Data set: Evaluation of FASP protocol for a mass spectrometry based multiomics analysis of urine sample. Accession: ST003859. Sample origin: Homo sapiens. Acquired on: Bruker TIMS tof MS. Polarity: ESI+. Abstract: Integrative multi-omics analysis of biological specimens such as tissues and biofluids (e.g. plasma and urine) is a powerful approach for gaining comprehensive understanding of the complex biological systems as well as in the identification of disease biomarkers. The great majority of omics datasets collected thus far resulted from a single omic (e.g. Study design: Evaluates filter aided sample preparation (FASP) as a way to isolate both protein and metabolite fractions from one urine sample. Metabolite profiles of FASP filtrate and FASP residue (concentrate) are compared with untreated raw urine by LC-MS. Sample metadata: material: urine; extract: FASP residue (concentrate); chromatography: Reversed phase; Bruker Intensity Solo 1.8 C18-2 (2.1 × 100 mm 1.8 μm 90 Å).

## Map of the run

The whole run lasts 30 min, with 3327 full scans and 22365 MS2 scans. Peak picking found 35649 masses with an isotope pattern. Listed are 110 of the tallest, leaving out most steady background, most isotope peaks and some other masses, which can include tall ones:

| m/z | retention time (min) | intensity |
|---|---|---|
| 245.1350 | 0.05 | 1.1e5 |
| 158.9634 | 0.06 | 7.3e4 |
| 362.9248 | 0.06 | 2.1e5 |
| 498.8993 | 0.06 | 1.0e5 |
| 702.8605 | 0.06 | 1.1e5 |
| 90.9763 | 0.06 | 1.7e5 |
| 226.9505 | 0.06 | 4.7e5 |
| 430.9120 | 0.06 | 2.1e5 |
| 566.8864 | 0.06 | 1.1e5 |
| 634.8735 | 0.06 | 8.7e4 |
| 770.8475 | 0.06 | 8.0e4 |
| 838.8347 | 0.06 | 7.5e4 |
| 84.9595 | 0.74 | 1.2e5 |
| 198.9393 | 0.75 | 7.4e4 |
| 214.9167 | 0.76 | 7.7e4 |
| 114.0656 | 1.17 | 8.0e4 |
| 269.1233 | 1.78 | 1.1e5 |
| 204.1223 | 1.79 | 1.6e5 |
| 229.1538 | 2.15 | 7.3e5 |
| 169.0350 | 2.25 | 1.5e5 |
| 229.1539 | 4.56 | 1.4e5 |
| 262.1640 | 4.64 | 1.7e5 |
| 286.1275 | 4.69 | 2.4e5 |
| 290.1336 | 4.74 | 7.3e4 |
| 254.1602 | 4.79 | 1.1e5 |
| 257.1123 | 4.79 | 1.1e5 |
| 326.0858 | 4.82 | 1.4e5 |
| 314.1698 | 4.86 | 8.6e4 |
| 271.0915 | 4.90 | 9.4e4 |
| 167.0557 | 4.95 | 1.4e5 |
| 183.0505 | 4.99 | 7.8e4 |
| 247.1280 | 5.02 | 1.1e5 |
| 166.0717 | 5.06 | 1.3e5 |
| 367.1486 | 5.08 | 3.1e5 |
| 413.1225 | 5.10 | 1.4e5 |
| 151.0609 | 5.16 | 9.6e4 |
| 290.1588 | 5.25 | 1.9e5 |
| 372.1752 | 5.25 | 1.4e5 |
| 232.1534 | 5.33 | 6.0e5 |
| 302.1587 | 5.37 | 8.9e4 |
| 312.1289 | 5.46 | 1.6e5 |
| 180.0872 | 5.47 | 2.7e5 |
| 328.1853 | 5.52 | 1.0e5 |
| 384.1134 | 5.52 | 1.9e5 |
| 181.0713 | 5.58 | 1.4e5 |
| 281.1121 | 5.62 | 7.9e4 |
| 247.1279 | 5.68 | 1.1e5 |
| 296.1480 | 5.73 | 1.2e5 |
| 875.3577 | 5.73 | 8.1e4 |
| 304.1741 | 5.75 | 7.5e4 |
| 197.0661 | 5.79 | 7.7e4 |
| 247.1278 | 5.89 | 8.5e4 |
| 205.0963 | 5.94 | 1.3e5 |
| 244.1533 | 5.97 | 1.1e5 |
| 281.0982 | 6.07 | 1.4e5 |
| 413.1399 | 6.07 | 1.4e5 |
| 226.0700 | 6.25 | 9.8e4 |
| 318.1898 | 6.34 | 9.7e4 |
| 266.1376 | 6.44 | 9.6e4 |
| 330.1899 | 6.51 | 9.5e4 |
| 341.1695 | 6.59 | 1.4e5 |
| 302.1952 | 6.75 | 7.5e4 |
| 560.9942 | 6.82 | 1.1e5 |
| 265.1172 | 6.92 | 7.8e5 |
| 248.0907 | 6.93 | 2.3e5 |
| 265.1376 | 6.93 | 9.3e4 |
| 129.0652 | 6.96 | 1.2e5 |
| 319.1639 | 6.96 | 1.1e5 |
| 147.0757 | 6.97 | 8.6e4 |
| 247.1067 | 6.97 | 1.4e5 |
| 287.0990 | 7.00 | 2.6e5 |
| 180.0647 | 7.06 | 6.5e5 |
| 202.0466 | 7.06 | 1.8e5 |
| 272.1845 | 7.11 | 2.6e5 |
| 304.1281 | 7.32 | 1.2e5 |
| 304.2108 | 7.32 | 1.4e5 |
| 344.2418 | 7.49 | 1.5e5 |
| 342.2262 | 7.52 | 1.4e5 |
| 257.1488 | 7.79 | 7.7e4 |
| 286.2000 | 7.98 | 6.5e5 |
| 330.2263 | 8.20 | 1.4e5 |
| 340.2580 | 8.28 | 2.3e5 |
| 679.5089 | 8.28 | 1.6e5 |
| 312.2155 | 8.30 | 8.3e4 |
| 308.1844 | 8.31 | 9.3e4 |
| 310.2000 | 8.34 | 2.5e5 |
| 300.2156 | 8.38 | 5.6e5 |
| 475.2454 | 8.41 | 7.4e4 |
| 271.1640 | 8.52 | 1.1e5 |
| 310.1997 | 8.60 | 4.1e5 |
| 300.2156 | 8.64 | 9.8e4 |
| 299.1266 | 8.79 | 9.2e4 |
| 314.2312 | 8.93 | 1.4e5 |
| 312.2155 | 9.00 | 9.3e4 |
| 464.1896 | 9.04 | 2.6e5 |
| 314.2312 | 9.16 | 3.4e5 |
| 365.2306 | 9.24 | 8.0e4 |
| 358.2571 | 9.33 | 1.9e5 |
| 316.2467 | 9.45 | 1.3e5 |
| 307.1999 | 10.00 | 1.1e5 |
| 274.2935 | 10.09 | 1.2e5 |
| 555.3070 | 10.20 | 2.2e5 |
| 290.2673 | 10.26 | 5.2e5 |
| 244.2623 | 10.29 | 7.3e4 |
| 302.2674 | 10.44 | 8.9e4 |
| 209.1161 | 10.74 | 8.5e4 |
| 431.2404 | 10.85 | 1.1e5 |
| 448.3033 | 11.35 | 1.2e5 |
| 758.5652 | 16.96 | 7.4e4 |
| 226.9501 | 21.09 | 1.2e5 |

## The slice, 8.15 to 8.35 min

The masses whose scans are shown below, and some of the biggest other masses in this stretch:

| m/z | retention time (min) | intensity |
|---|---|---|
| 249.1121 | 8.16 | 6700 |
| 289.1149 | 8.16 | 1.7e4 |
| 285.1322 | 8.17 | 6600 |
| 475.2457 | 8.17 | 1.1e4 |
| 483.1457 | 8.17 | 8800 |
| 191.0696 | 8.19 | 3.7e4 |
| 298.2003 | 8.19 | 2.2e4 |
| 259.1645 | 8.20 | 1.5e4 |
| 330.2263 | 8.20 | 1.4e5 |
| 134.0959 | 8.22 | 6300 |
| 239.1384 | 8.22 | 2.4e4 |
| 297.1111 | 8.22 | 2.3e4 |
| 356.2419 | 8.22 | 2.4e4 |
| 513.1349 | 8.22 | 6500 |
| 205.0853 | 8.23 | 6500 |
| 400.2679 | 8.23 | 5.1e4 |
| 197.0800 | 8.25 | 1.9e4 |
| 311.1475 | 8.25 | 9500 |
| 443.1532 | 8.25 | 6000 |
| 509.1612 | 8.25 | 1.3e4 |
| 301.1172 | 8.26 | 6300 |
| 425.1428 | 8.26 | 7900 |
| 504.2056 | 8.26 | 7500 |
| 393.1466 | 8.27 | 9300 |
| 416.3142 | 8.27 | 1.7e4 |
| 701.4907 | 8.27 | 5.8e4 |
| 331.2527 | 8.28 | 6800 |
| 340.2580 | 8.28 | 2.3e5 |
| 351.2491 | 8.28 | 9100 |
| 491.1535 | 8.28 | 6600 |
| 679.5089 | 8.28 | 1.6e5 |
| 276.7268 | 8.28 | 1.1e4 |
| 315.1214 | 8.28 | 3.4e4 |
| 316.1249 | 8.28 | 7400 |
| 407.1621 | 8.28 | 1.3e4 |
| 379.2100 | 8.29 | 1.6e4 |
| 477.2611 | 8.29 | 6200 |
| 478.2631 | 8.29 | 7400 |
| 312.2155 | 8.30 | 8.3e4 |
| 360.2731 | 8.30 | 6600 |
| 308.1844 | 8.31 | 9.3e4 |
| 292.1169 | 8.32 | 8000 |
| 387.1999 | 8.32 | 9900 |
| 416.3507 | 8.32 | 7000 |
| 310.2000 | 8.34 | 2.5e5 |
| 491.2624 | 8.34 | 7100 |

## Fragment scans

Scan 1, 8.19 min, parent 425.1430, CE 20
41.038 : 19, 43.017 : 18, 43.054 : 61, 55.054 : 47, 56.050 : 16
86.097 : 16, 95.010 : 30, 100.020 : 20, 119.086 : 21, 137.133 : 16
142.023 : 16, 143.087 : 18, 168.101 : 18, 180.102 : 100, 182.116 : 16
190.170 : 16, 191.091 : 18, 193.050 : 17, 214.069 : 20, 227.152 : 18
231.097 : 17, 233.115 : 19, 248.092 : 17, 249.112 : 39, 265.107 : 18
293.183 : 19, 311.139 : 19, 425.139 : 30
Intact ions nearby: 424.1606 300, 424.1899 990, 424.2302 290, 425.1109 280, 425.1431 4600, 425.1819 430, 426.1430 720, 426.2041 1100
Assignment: Losses from the precursor: C6H8O6 to 249.112. Small ions: 137.133 C10H17+, 86.097 C5H12N+, 56.050 C3H6N+, 55.054 C4H7+, 43.054 C3H7+, 43.017 C2H3O+, 41.038 C3H5+. Possible markers: 86.097 (leucine or isoleucine immonium).

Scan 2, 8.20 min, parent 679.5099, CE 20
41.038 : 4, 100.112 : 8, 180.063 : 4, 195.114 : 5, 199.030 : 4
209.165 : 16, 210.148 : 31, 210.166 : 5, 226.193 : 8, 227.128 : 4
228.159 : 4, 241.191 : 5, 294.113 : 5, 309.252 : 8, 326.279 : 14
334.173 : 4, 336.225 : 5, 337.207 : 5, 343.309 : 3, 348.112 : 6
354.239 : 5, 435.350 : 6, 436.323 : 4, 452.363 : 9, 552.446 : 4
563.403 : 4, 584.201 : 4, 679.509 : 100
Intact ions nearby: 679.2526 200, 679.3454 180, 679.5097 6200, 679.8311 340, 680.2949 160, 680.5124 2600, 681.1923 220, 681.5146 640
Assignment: Tentatively O=C1CCCCC(=O)NCCCCCCNC(=O)CCCCC(=O)NCCCCCCNC(=O)CCCCC(=O)NCCCCCCN1 (C36H66N6O6, [M+H]+). This scan alone may not settle the call.
Peak formulas, by exact mass:
  41.038 C3H5+
  100.112 C6H14N+
  209.165 C12H21N2O+
  210.148 C12H20NO2+
  227.128 C13H15N4+
  228.159 C12H22NO3+
  309.252 C18H33N2O2+
  326.279 C18H36N3O2+
  334.173 C15H22N6O3+•
  337.207 C13H29N4O6+
  343.309 C23H39N2+
  452.363 C31H48O2+•
  552.446 C30H58N5O4+ (loss of C6H9NO2)
  679.509 C36H67N6O6+ (precursor)
Chance of each structure for C36H66N6O6 [M+H]+:
  0.54 O=C1CCCCC(=O)NCCCCCCNC(=O)CCCCC(=O)NCCCCCCNC(=O)CCCCC(=O)NCCCCCCN1
  0.46 other

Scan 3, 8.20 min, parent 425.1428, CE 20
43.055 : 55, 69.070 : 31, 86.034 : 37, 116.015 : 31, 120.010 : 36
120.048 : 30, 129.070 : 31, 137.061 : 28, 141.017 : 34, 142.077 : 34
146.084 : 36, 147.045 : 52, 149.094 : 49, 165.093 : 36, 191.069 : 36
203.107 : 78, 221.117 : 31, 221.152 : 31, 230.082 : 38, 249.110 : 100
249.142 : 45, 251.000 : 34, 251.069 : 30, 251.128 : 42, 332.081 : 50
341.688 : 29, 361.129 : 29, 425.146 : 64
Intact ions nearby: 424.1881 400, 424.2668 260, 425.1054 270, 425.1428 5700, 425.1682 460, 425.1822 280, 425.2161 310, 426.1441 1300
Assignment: Small ions: 129.070 C10H9+, 43.055 C3H7+.

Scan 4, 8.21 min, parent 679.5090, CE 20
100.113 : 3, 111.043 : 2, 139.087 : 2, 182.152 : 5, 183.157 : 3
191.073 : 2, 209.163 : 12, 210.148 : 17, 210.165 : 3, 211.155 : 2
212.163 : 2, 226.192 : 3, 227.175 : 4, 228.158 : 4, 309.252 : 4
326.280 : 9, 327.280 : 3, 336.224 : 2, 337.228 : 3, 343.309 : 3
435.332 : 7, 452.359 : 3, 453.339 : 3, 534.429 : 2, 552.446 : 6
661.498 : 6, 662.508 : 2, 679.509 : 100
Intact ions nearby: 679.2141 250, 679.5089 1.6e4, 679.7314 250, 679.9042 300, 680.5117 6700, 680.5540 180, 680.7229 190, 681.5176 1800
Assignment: Tentatively O=C1CCCCC(=O)NCCCCCCNC(=O)CCCCC(=O)NCCCCCCNC(=O)CCCCC(=O)NCCCCCCN1 (C36H66N6O6, [M+H]+). This scan alone may not settle the call.
Peak formulas, by exact mass:
  111.043 C6H7O2+
  139.087 C7H11N2O+
  209.163 C12H21N2O+
  210.148 C12H20NO2+
  211.155 C10H19N4O+
  212.163 C12H22NO2+
  227.175 C12H23N2O2+
  228.158 C12H22NO3+
  309.252 C18H33N2O2+
  326.280 C18H36N3O2+
  336.224 C13H30N5O5+
  343.309 C23H39N2+
  435.332 C24H43N4O3+
  452.359 C24H46N5O3+
  453.339 C19H45N6O6+
  552.446 C30H58N5O4+ (loss of C6H9NO2)
  661.498 C36H65N6O5+ (loss of H2O)
  662.508 C36H66N6O5+•
  679.509 C36H67N6O6+ (precursor)
Chance of each structure for C36H66N6O6 [M+H]+:
  0.54 O=C1CCCCC(=O)NCCCCCCNC(=O)CCCCC(=O)NCCCCCCNC(=O)CCCCC(=O)NCCCCCCN1
  0.46 other

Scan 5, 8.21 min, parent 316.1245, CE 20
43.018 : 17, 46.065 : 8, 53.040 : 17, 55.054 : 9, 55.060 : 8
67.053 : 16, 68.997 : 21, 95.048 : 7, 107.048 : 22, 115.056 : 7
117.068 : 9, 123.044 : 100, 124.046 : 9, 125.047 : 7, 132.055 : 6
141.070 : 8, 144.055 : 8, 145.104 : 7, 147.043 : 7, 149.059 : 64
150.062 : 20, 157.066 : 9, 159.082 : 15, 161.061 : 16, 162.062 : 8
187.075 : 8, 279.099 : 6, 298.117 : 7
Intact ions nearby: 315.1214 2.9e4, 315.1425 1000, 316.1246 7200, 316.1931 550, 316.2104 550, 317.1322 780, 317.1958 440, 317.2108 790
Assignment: Small ions: 144.055 C8H6N3+, 132.055 C7H6N3+, 123.044 C7H7O2+, 67.053 C5H7+, 55.054 C4H7+, 46.065 C2H8N+, 43.018 C2H3O+.

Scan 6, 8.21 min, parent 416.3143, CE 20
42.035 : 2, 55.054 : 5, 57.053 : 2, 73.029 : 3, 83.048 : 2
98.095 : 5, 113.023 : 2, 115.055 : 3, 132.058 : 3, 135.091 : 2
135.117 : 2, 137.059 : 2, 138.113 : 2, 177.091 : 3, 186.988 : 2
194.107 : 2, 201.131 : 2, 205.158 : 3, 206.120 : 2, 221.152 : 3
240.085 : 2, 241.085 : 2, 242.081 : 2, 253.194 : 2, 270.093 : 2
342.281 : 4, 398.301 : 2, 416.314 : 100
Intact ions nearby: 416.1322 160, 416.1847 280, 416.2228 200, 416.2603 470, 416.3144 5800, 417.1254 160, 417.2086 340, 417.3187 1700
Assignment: Best ion formula, uncertain: C26H42NO3+.

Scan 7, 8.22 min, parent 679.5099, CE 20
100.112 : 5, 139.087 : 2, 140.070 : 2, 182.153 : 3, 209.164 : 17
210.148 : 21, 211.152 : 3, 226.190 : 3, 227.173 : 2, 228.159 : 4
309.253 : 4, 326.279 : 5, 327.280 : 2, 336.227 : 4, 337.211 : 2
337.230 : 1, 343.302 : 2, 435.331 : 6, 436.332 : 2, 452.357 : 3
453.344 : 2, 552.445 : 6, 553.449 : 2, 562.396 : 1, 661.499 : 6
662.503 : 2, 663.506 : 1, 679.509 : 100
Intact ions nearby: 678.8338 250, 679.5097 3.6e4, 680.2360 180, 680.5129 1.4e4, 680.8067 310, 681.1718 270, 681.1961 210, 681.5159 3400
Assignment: Tentatively O=C1CCCCC(=O)NCCCCCCNC(=O)CCCCC(=O)NCCCCCCNC(=O)CCCCC(=O)NCCCCCCN1 (C36H66N6O6, [M+H]+).
Peak formulas, by exact mass:
  100.112 C6H14N+
  139.087 C7H11N2O+
  140.070 C7H10NO2+
  182.153 C11H20NO+
  209.164 C12H21N2O+
  210.148 C12H20NO2+
  226.190 C12H24N3O+
  228.159 C12H22NO3+
  309.253 C18H33N2O2+
  326.279 C18H36N3O2+
  336.227 C18H30N3O3+
  337.211 C18H29N2O4+
  435.331 C24H43N4O3+
  452.357 C24H46N5O3+
  453.344 C26H47NO5+•
  552.445 C30H58N5O4+ (loss of C6H9NO2)
  661.499 C36H65N6O5+ (loss of H2O)
  679.509 C36H67N6O6+ (precursor)
Chance of each structure for C36H66N6O6 [M+H]+:
  0.57 O=C1CCCCC(=O)NCCCCCCNC(=O)CCCCC(=O)NCCCCCCNC(=O)CCCCC(=O)NCCCCCCN1
  0.43 other

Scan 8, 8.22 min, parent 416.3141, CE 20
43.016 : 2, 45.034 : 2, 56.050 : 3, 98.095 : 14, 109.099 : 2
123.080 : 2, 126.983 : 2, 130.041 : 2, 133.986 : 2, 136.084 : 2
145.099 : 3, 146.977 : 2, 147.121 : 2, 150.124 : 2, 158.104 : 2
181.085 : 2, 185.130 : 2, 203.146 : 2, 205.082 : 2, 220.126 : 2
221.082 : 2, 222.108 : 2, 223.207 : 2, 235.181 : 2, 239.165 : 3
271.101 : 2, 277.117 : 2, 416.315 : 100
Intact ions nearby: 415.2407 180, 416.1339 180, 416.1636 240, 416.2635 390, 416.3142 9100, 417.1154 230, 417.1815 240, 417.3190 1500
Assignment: Best ion formula, uncertain: C26H42NO3+.

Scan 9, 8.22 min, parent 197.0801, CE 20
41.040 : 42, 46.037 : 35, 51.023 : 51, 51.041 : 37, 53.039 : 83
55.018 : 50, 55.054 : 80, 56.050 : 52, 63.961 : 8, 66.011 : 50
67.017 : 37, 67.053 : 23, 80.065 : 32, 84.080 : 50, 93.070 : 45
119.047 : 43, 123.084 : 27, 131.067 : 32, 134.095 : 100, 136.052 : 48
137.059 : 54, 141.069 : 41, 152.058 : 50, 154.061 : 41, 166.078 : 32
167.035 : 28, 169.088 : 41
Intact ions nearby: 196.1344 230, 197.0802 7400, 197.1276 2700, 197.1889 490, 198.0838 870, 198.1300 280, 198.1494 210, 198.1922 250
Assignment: Losses from the precursor: CH3NO to 152.058, C2H4O2 to 137.059, C6H10O4 to 51.023. Small ions: 154.061 C6H8N3O2+, 56.050 C3H6N+, 55.054 C4H7+, 55.018 C3H3O+, 51.023 C4H3+.

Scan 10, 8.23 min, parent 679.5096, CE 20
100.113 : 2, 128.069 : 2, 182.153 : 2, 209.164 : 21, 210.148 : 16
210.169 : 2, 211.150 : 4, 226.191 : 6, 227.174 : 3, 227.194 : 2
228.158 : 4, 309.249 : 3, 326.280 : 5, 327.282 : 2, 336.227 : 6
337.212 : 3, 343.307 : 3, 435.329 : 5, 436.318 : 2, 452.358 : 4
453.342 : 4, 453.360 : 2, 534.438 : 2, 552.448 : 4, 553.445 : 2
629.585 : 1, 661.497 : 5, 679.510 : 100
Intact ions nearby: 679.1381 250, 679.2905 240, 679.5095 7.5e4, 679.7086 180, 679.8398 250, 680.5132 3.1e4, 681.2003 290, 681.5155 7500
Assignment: Tentatively O=C1CCCCC(=O)NCCCCCCNC(=O)CCCCC(=O)NCCCCCCNC(=O)CCCCC(=O)NCCCCCCN1 (C36H66N6O6, [M+H]+). This scan alone may not settle the call.
Peak formulas, by exact mass:
  128.069 C6H10NO2+
  182.153 C11H20NO+
  209.164 C12H21N2O+
  210.148 C12H20NO2+
  226.191 C12H24N3O+
  309.249 C13H33N4O4+
  336.227 C18H30N3O3+
  452.358 C24H46N5O3+
  453.342 C24H45N4O4+
  661.497 C36H65N6O5+ (loss of H2O)
  679.510 C36H67N6O6+ (precursor)
Chance of each structure for C36H66N6O6 [M+H]+:
  0.54 O=C1CCCCC(=O)NCCCCCCNC(=O)CCCCC(=O)NCCCCCCNC(=O)CCCCC(=O)NCCCCCCN1
  0.46 other

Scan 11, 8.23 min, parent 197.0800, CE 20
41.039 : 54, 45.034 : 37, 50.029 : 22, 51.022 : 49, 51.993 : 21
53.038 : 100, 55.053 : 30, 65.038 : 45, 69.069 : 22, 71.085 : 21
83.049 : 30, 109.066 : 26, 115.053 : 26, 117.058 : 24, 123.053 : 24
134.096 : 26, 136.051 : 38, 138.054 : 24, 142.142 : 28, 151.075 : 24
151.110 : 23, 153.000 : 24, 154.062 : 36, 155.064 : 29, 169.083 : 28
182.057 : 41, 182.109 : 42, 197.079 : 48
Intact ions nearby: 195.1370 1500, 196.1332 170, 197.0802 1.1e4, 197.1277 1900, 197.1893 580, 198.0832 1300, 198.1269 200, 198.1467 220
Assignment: Ion formula C10H13O4+; adduct and structure open.
Peak formulas, by exact mass:
  41.039 C3H5+ (loss of C7H8O4)
  45.034 C2H5O+ (loss of C8H8O3)
  51.022 C4H3+ (loss of C6H10O4)
  51.993 C3O+•
  53.038 C4H5+ (loss of C6H8O4)
  55.053 C4H7+ (loss of C6H6O4)
  65.038 C5H5+ (loss of C5H8O4)
  69.069 C5H9+ (loss of C5H4O4)
  83.049 C5H7O+ (loss of C5H6O3)
  115.053 C9H7+
  136.051 C8H8O2+•
  151.075 C9H11O2+ (loss of CH2O2)
  154.062 C8H10O3+•
  182.057 C9H10O4+•
  197.079 C10H13O4+ (precursor)
Chance of each structure for C10H12O4 [M+H]+:
  0.08 2,4,5-Trimethoxybenzaldehyde, COc1cc(OC)c(OC)cc1C=O
  0.05 p-Benzoquinone, 2,5-dimethoxy-3,6-dimethyl-, COC1=C(C)C(=O)C(OC)=C(C)C1=O
  0.04 4,5-dimethoxy-3,6-dimethylcyclohexa-3,5-diene-1,2-dione, COC1=C(C)C(=O)C(=O)C(C)=C1OC
  0.03 Aurantiogliocladin, COC1=C(OC)C(=O)C(C)=C(C)C1=O
  0.80 other

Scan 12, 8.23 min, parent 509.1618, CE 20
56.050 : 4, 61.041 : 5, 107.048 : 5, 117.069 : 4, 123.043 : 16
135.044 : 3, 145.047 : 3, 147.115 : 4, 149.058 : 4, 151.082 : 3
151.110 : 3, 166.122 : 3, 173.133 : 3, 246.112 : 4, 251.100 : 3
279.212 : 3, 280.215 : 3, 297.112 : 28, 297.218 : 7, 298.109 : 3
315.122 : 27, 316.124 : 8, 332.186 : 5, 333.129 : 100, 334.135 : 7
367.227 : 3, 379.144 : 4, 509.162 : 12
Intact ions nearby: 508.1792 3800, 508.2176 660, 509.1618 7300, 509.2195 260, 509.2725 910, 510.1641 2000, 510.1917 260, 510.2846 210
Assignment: Best ion formula, uncertain: C22H30NaO12+. This scan alone may not settle the call.
Peak formulas, by exact mass:
  117.069 C9H9+
  123.043 C7H7O2+
  315.122 C18H19O5+
  333.129 C16H22NaO6+ (loss of C6H8O6)
  509.162 C22H30NaO12+ (precursor)

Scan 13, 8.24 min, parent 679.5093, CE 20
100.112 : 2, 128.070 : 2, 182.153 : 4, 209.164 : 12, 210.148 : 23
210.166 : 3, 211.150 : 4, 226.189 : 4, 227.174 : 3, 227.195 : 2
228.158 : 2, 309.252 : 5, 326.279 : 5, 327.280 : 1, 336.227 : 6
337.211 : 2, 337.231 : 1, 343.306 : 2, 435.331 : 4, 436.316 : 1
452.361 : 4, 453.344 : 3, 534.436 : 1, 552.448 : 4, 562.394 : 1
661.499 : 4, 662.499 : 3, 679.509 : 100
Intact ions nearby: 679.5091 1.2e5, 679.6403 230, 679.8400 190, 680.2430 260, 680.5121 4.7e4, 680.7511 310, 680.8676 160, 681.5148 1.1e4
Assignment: Tentatively O=C1CCCCC(=O)NCCCCCCNC(=O)CCCCC(=O)NCCCCCCNC(=O)CCCCC(=O)NCCCCCCN1 (C36H66N6O6, [M+H]+). This scan alone may not settle the call.
Peak formulas, by exact mass:
  100.112 C6H14N+
  128.070 C6H10NO2+
  182.153 C11H20NO+
  209.164 C12H21N2O+
  210.148 C12H20NO2+
  228.158 C12H22NO3+
  309.252 C18H33N2O2+
  326.279 C18H36N3O2+
  336.227 C18H30N3O3+
  337.211 C18H29N2O4+
  343.306 C18H39N4O2+
  435.331 C24H43N4O3+
  436.316 C24H42N3O4+
  452.361 C26H48N2O4+•
  453.344 C26H47NO5+•
  534.436 C30H56N5O3+ (loss of C6H11NO3)
  562.394 C30H52N5O5+ (loss of C6H15NO)
  661.499 C36H65N6O5+ (loss of H2O)
  679.509 C36H67N6O6+ (precursor)
Chance of each structure for C36H66N6O6 [M+H]+:
  0.54 O=C1CCCCC(=O)NCCCCCCNC(=O)CCCCC(=O)NCCCCCCNC(=O)CCCCC(=O)NCCCCCCN1
  0.46 other

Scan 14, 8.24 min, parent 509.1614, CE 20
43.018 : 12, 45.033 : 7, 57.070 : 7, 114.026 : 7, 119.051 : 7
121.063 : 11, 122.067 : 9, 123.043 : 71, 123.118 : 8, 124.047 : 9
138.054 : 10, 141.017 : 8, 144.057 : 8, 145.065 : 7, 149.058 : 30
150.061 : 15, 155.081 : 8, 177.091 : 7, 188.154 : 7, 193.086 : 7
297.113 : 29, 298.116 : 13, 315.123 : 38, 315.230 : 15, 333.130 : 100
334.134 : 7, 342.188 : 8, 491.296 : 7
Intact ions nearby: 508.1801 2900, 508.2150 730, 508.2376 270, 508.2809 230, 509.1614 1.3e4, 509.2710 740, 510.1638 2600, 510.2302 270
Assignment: Best ion formula, uncertain: C22H30NaO12+.
Peak formulas, by exact mass:
  43.018 C2H3O+
  45.033 C2H5O+
  57.070 C4H9+
  121.063 C6H10NaO+
  123.043 C7H7O2+
  141.017 C6H5O4+
  145.065 C10H9O+
  149.058 C9H9O2+
  177.091 C11H13O2+
  193.086 C11H13O3+
  315.123 C18H19O5+
  333.130 C16H22NaO6+ (loss of C6H8O6)

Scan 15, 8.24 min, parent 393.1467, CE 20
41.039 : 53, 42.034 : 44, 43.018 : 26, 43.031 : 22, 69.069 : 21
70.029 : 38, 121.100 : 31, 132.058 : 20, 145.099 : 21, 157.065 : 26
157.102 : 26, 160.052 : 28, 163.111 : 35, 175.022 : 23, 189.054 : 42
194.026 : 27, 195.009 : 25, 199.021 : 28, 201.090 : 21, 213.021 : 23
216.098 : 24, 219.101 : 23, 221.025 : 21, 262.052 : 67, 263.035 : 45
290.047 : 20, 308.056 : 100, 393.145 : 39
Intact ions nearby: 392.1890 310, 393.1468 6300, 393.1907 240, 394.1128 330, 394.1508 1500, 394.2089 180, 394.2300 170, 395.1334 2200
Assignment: Small ions: 163.111 C11H15O+, 121.100 C9H13+, 70.029 C3H4NO+, 69.069 C5H9+, 43.018 C2H3O+, 42.034 C2H4N+, 41.039 C3H5+.

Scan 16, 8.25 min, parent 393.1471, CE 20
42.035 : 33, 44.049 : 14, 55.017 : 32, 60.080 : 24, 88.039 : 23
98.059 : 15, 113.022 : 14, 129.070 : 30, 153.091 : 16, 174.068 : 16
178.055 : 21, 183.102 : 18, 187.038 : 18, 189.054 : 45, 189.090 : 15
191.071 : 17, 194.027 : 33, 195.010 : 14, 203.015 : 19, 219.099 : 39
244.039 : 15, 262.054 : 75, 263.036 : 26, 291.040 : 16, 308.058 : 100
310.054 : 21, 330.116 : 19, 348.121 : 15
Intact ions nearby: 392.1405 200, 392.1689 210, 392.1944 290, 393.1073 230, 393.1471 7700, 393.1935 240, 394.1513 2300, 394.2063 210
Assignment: Small ions: 129.070 C10H9+, 113.022 C5H5O3+, 88.039 C3H6NO2+, 60.080 C3H10N+, 44.049 C2H6N+.

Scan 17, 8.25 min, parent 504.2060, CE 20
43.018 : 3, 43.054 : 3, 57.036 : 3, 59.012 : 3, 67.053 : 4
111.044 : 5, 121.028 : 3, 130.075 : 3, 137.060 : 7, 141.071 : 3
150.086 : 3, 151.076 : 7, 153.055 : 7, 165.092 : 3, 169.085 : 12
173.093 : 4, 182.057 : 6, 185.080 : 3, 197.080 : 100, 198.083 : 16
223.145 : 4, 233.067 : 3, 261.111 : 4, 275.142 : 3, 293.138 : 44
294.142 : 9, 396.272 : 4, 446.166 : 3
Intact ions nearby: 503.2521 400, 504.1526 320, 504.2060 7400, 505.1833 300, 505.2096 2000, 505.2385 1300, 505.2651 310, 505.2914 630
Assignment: Ion C22H34NO12+, likely [M+NH4]+ of C22H30O12; structure open.
Peak formulas, by exact mass:
  67.053 C5H7+
  111.044 C6H7O2+
  137.060 C8H9O2+
  153.055 C8H9O3+
  169.085 C9H13O3+
  197.080 C10H13O4+
  293.138 C16H21O5+

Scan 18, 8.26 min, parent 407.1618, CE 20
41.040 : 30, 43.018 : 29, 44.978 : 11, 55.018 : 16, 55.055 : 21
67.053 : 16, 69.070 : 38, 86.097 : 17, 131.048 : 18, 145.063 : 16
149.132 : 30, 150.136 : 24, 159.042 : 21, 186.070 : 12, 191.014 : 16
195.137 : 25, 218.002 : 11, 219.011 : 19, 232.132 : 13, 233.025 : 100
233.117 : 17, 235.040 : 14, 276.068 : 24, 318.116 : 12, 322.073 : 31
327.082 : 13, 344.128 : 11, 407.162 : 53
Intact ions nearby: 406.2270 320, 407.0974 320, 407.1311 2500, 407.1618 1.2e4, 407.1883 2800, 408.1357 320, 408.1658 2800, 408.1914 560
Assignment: Small ions: 149.132 C11H17+, 69.070 C5H9+, 55.018 C3H3O+, 43.018 C2H3O+.

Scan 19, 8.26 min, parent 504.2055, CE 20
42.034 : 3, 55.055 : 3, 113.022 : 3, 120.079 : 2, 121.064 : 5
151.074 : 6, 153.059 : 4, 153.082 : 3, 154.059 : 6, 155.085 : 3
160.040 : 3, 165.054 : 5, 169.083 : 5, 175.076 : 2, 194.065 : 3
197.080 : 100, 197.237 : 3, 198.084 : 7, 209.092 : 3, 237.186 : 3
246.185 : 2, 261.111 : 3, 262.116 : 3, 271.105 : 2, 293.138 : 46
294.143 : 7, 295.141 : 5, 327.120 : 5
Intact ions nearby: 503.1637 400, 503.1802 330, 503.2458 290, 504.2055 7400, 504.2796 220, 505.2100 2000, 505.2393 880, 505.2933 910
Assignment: Ion C22H34NO12+, likely [M+NH4]+ of C22H30O12; structure open.
Peak formulas, by exact mass:
  121.064 C8H9O+
  151.074 C9H11O2+
  165.054 C9H9O3+
  197.080 C10H13O4+
  293.138 C16H21O5+
  327.120 C19H19O5+

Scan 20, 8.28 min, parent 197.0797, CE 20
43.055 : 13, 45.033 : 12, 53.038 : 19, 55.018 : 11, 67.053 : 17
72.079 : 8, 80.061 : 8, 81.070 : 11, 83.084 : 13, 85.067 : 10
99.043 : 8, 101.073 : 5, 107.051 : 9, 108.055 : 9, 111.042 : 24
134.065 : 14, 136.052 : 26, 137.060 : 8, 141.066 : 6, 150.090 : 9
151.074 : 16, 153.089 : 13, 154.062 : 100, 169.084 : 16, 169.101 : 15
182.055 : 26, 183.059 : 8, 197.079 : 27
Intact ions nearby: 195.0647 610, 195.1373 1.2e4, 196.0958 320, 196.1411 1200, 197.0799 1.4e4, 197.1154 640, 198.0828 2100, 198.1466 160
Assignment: Ion formula C10H13O4+; adduct and structure open.
Peak formulas, by exact mass:
  43.055 C3H7+ (loss of C7H6O4)
  45.033 C2H5O+ (loss of C8H8O3)
  53.038 C4H5+ (loss of C6H8O4)
  55.018 C3H3O+ (loss of C7H10O3)
  81.070 C6H9+ (loss of C4H4O4)
  83.084 C6H11+ (loss of C4H2O4)
  99.043 C5H7O2+ (loss of C5H6O2)
  136.052 C8H8O2+•
  137.060 C8H9O2+ (loss of C2H4O2)
  154.062 C8H10O3+•
  197.079 C10H13O4+ (precursor)
Chance of each structure for C10H12O4 [M+H]+:
  0.16 p-Benzoquinone, 2,5-dimethoxy-3,6-dimethyl-, COC1=C(C)C(=O)C(OC)=C(C)C1=O
  0.07 2,6-dimethoxy-3,5-dimethylcyclohexa-2,5-diene-1,4-dione, COC1=C(C)C(=O)C(C)=C(OC)C1=O
  0.03 2-hydroxy-3,5-dimethoxy-4-methylbenzaldehyde, COc1cc(C=O)c(O)c(OC)c1C
  0.74 other

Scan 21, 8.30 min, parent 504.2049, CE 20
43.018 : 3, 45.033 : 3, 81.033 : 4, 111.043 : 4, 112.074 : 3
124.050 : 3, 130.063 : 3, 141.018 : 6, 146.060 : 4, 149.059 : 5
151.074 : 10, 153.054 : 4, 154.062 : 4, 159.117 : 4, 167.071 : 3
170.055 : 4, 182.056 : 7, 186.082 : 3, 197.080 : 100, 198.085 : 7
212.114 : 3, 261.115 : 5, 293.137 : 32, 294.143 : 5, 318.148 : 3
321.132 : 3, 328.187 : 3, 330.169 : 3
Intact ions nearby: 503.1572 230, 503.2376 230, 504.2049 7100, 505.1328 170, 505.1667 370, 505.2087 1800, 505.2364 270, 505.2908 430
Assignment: Ion C22H34NO12+, likely [M+NH4]+ of C22H30O12; structure open.
Peak formulas, by exact mass:
  111.043 C6H7O2+
  141.018 C6H5O4+
  149.059 C9H9O2+
  151.074 C9H11O2+
  197.080 C10H13O4+
  293.137 C16H21O5+

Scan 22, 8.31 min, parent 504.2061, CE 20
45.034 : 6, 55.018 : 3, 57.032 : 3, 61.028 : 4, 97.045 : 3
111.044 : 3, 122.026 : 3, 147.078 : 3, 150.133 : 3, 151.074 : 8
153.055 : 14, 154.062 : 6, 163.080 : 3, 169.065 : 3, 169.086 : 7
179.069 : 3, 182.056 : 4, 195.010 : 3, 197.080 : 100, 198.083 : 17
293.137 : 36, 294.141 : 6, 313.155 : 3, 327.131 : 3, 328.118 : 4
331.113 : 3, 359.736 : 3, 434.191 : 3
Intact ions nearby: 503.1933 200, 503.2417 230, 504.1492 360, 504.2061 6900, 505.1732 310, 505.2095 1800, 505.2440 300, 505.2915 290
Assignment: Ion C22H34NO12+, likely [M+NH4]+ of C22H30O12; structure open.
Peak formulas, by exact mass:
  45.034 C2H5O+
  151.074 C9H11O2+
  153.055 C8H9O3+
  169.086 C9H13O3+
  197.080 C10H13O4+
  293.137 C16H21O5+

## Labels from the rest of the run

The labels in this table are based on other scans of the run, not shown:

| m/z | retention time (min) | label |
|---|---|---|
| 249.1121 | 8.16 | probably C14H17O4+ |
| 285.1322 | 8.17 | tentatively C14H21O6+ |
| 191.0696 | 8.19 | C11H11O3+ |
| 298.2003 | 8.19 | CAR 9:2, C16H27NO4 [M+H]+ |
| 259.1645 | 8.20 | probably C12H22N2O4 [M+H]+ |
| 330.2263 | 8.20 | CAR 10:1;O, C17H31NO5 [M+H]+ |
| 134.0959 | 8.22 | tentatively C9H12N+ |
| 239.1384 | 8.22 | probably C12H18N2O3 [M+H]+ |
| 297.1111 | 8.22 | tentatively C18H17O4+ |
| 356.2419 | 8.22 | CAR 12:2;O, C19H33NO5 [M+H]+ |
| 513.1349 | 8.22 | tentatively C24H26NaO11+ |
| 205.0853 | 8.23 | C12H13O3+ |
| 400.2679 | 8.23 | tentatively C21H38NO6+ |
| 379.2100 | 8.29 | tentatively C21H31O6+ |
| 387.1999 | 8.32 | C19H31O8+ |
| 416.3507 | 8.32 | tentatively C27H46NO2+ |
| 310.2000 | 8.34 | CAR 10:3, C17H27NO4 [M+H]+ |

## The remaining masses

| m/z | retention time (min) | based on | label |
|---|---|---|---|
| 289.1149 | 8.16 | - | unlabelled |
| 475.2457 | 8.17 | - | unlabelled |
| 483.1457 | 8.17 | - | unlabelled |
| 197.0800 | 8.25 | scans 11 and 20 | C10H13O4+ |
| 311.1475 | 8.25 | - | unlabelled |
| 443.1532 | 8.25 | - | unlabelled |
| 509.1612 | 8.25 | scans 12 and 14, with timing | probably [M+Na]+ of the molecule that gives 504.2056 (C22H30O12) |
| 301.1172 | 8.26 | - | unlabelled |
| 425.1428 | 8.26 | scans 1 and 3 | unlabelled |
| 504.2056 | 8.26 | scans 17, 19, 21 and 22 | probably C22H30O12 [M+NH4]+ |
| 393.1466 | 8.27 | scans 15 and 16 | unlabelled |
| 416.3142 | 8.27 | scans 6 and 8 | tentatively C26H42NO3+ |
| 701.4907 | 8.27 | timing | probably [M+Na]+ of the molecule that gives 679.5089 (C36H66N6O6), usually a lab contaminant |
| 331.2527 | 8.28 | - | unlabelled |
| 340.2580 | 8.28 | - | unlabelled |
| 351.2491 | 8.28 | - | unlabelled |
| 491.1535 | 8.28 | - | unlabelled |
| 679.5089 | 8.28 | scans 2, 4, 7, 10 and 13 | tentatively O=C1CCCCC(=O)NCCCCCCNC(=O)CCCCC(=O)NCCCCCCNC(=O)CCCCC(=O)NCCCCCCN1, C36H66N6O6 [M+H]+, usually a lab contaminant |
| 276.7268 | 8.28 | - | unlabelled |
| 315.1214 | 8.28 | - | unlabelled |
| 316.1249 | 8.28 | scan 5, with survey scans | probably an isotope peak of 315.1214 |
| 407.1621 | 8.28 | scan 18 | unlabelled |
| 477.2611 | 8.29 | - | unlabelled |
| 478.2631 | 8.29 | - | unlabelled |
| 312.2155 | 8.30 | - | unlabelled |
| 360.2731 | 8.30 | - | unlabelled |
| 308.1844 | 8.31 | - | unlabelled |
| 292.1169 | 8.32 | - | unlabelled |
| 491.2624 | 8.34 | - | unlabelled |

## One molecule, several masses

- At 8.26 min, 2 masses probably come from one molecule, C22H30O12: 504.2056 [M+NH4]+ and 509.1612 [M+Na]+.
- At 8.28 min, 2 masses probably come from one molecule, tentatively O=C1CCCCC(=O)NCCCCCCNC(=O)CCCCC(=O)NCCCCCCNC(=O)CCCCC(=O)NCCCCCCN1 (C36H66N6O6), usually a lab contaminant: 679.5089 [M+H]+ and 701.4907 [M+Na]+.